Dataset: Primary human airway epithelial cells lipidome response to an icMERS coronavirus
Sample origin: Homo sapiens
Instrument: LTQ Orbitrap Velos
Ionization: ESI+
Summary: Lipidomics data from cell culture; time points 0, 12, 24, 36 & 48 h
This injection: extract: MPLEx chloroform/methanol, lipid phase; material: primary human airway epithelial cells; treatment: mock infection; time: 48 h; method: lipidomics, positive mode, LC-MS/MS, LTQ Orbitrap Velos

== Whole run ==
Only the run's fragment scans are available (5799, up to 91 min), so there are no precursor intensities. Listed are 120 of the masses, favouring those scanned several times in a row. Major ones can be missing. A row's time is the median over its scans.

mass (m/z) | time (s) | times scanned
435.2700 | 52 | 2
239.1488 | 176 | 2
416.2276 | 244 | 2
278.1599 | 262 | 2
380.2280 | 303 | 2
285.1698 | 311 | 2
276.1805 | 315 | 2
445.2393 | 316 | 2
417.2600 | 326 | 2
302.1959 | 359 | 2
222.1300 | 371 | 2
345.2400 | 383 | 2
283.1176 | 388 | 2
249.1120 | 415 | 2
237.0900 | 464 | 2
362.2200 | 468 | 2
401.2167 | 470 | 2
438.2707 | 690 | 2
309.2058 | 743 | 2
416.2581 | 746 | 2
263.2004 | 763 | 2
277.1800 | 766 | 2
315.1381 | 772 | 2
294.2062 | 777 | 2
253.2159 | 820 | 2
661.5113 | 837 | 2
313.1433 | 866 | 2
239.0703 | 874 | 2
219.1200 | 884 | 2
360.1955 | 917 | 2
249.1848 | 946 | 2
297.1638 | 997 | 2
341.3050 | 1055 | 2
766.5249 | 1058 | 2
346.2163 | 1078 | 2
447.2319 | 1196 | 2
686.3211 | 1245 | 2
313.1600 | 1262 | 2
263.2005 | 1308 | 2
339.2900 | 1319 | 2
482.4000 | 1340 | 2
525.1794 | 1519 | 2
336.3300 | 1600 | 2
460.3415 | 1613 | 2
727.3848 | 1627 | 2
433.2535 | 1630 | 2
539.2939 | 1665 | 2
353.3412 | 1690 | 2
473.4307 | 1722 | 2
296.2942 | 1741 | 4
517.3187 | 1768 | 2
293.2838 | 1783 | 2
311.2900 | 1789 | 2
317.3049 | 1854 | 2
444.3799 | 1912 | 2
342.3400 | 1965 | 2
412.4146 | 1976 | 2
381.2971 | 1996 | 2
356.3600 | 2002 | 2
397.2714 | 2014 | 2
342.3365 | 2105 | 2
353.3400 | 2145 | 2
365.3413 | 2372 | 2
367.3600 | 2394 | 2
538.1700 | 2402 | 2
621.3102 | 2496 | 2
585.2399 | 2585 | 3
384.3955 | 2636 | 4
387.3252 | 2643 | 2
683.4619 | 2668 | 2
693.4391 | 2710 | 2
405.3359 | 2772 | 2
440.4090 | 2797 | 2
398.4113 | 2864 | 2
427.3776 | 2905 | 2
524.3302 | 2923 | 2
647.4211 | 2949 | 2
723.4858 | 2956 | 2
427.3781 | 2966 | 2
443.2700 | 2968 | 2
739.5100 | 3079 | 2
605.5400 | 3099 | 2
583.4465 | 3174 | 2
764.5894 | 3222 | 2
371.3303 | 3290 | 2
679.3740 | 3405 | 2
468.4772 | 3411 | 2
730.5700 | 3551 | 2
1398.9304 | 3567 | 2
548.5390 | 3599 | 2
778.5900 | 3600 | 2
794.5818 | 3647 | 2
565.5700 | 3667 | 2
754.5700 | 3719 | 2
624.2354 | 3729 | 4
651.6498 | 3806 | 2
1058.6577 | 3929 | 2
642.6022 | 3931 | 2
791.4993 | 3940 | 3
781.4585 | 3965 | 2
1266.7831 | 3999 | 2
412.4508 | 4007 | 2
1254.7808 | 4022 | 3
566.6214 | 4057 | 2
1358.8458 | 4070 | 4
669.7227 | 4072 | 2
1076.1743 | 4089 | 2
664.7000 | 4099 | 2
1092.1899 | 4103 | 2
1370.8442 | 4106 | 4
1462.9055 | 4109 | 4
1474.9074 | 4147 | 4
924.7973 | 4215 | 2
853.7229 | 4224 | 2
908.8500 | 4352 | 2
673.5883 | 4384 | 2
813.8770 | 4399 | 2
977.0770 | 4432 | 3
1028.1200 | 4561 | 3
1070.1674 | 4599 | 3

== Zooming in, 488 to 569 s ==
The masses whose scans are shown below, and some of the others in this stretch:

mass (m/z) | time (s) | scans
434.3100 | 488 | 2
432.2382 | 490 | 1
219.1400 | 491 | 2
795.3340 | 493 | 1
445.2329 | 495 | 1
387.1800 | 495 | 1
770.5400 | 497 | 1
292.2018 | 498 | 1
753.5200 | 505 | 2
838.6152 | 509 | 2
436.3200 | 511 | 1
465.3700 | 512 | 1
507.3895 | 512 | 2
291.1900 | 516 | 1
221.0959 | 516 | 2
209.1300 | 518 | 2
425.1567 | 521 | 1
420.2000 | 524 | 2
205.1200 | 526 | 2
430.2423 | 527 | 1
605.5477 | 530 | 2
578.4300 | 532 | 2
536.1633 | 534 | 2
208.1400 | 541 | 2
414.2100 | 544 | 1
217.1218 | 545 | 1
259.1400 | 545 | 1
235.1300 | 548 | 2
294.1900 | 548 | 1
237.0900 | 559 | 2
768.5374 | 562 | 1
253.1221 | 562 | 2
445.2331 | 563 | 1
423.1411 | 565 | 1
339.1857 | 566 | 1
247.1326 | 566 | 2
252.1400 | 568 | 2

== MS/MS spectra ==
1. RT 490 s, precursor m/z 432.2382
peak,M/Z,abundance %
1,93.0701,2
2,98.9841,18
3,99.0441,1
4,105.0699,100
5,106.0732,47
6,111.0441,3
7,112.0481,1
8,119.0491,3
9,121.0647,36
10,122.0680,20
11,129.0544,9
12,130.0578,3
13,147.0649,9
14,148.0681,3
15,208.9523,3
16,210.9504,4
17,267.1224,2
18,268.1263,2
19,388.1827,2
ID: Fragment formulas: 121.0647 C8H9O+, 105.0699 C8H9+. Ion C24H34NO6+, likely [M+NH4]+ of C24H30O6; structure open. Estimated probability 0.96.

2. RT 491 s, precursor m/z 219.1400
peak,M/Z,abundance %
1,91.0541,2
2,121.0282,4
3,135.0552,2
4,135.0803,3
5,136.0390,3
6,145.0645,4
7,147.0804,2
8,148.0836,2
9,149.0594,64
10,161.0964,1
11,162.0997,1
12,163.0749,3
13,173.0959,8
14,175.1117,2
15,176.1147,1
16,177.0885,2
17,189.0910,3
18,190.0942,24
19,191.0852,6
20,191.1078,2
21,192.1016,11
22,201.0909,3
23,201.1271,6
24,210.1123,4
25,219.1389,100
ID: Fragment formulas: 201.1271 C14H17O+, 173.0959 C12H13O+, 149.0594 C9H9O2+. Ion C14H19O2+, likely [M+H]+ of C14H18O2; structure open. Estimated probability 0.73.

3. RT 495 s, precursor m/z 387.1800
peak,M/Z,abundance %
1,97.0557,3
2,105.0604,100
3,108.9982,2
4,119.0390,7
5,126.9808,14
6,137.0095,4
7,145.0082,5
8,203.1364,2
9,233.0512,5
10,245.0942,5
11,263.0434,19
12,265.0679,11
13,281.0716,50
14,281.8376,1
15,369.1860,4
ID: Tentative composition C22H27O6+. Another ion of the same compound would help confirm this. Much of the strong signal is not assigned to this ion.

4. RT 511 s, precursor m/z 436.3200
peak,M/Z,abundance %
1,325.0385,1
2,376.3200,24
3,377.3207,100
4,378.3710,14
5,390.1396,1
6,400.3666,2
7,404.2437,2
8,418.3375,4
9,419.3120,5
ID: Ranked ion formulas (unconfirmed): C29H42NO2+, score 0.65. If right, neutral C29H41NO2, [M+H]+.

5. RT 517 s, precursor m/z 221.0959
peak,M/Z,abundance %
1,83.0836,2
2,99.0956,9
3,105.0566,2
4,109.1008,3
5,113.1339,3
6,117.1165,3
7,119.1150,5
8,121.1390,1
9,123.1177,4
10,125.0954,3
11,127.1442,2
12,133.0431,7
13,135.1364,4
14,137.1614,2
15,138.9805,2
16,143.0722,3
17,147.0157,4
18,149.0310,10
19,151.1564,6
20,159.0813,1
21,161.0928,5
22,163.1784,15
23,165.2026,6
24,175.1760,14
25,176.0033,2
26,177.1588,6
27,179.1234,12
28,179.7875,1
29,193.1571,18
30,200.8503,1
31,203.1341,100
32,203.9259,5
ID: The ion is C16H13O+. This scan alone may not settle the call. Much of the strong signal is not assigned to this ion.

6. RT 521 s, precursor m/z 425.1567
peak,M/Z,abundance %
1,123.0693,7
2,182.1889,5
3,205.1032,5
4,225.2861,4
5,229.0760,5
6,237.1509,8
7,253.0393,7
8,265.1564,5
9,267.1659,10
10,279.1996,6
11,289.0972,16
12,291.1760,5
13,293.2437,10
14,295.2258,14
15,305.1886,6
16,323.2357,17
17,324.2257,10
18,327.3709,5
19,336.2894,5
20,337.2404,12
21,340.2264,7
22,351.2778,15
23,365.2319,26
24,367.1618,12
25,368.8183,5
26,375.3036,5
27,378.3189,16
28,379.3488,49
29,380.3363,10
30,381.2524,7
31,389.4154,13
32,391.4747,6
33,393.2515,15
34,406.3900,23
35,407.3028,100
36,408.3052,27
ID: Tentative composition C22H26NaO7+.

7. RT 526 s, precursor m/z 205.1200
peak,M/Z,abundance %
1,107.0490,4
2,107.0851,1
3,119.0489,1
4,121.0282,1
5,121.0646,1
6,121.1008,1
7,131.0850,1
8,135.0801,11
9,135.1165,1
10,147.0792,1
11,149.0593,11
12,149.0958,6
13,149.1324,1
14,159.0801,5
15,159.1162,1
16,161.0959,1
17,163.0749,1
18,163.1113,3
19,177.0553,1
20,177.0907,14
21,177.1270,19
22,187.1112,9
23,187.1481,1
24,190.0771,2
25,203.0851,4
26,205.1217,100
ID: Fragments: 187.1112 C13H15O+, 177.1270 C12H17O+, 177.0907 C11H13O2+, 149.0958 C10H13O+, 149.0593 C9H9O2+, 135.0801 C9H11O+. Ion C13H17O2+, likely [M+H]+ of C13H16O2; structure open. Estimated probability 0.79.

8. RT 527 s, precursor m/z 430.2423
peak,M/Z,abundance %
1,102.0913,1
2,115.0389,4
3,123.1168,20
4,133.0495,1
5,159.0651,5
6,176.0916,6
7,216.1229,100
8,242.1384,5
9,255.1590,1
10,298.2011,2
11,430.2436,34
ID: Assigned ions: 216.1229 C10H18NO4+, 176.0916 C7H14NO4+, 123.1168 C9H15+. Likely COC(=O)CCC(=O)OCCN1C(C)(C)CC(OC(=O)CCC(=O)OC)CC1(C)C (C21H35NO8, [M+H]+). Estimated probability 0.77.
Ranked candidates for C21H35NO8 [M+H]+: 0.77 COC(=O)CCC(=O)OCCN1C(C)(C)CC(OC(=O)CCC(=O)OC)CC1(C)C | 0.23 not listed

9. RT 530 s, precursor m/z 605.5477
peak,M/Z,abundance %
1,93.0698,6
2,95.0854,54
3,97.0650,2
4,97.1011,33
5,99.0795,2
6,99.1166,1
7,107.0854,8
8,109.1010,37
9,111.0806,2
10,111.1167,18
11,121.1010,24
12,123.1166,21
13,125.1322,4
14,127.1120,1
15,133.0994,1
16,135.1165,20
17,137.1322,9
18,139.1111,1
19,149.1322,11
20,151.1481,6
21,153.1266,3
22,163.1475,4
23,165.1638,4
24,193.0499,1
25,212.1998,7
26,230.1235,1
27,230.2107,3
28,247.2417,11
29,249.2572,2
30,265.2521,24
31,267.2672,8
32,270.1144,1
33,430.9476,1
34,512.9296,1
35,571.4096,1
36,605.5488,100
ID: Assigned product ions: 265.2521 C18H33O+, 123.1166 C9H15+, 121.1010 C9H13+, 109.1010 C8H13+, 97.1011 C7H13+, 95.0854 C7H11+. Ion C39H73O4+, likely [M+H-H2O]+ of C39H74O5; structure open. Estimated probability 0.94. Class: Glycerolipids.

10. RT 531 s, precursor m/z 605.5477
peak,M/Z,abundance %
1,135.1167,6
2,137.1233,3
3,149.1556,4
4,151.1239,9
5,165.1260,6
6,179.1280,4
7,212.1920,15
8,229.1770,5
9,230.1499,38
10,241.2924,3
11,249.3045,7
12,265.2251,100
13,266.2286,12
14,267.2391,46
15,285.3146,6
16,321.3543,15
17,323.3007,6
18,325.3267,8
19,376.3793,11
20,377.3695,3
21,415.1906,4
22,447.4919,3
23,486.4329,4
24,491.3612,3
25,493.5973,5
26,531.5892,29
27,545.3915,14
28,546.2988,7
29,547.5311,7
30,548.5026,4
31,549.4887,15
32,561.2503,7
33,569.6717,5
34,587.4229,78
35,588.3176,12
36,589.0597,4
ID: The ion is C39H73O4+. This scan alone may not settle the call. Much of the strong signal is not assigned to this ion.

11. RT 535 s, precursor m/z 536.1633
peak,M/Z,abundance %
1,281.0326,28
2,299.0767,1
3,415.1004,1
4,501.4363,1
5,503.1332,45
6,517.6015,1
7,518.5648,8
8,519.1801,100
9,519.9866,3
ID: Reads as siloxane background ion. This scan alone may not settle the call. Estimated probability 0.93.

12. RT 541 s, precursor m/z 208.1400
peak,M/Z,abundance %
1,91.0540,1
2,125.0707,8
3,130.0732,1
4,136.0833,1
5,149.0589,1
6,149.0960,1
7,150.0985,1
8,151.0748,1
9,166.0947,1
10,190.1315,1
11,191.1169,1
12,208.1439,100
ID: No confident match or formula.

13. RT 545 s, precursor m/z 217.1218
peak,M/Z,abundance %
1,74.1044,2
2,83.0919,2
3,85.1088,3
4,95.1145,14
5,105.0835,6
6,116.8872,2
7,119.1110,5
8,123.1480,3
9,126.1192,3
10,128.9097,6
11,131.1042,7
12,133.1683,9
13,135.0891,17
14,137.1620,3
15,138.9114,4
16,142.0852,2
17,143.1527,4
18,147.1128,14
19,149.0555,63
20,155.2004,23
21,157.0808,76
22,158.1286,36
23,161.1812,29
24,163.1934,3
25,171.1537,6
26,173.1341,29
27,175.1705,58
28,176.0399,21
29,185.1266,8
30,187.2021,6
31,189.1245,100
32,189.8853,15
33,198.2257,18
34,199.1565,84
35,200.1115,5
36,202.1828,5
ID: Tentative composition C14H17O2+. Another ion of the same compound would help confirm this. Much of the strong signal is not assigned to this ion.

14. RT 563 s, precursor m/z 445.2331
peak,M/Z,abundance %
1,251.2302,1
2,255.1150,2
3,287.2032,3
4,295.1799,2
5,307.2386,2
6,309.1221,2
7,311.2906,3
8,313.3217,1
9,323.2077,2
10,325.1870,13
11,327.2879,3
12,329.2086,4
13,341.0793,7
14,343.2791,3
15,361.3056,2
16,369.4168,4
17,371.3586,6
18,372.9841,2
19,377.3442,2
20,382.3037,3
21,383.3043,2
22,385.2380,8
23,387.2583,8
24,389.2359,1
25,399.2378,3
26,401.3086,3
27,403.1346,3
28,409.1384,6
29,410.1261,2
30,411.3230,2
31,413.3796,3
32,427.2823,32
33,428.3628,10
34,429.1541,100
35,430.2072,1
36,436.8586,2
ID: Reads as siloxane background ion. This scan alone may not settle the call. Estimated probability 0.93.

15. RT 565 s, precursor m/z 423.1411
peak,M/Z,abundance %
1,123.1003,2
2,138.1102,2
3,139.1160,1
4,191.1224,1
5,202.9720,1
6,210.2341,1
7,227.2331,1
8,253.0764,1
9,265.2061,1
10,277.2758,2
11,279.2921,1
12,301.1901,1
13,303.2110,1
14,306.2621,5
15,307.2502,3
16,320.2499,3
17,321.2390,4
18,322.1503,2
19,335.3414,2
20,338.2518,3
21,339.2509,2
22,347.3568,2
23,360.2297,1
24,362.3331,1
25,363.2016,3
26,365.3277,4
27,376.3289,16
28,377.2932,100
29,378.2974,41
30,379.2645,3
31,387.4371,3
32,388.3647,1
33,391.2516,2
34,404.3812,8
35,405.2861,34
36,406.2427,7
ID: Tentative composition C22H24NaO7+. Another ion of the same compound would help confirm this. Much of the strong signal is not assigned to this ion.

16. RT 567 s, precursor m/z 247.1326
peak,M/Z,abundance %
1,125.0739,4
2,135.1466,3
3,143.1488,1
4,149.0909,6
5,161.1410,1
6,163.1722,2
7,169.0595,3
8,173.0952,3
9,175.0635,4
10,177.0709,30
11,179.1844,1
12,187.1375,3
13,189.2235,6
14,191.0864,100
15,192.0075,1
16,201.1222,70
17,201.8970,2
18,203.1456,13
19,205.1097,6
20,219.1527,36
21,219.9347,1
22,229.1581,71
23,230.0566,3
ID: Tentative composition C15H19O3+. This scan alone may not settle the call. Much of the strong signal is not assigned to this ion.

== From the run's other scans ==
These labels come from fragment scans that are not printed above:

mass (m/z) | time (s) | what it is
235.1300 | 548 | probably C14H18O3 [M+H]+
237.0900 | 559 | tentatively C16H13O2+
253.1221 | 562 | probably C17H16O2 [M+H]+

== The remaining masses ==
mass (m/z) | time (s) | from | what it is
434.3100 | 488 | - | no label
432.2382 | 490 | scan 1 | probably C24H30O6 [M+NH4]+
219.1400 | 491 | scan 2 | probably C14H18O2 [M+H]+
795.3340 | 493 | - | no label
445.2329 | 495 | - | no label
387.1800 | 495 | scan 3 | tentatively C22H27O6+ (the spectrum may be mixed)
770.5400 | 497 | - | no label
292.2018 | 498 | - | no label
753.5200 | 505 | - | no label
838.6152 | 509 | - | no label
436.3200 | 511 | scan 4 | no label
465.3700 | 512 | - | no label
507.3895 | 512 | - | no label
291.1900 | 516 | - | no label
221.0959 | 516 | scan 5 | probably C16H13O+ (the spectrum may be mixed)
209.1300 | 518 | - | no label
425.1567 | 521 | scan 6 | tentatively C22H26NaO7+
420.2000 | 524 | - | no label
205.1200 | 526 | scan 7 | probably C13H16O2 [M+H]+
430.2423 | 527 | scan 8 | likely COC(=O)CCC(=O)OCCN1C(C)(C)CC(OC(=O)CCC(=O)OC)CC1(C)C, C21H35NO8 [M+H]+, usually a lab contaminant
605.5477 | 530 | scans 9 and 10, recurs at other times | probably C39H74O5 [M+H-H2O]+ (perhaps background, or a peak's tail)
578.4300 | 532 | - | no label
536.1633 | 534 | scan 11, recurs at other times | probably a siloxane background ion (perhaps background, or a peak's tail)
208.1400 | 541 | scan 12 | no label
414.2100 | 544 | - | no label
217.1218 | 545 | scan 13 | tentatively C14H17O2+ (the spectrum may be mixed)
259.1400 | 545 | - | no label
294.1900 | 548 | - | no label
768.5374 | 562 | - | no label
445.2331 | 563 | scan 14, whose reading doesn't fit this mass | no label
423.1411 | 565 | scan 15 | tentatively C22H24NaO7+ (the spectrum may be mixed)
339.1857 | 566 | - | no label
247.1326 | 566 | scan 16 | tentatively C15H19O3+ (the spectrum may be mixed)
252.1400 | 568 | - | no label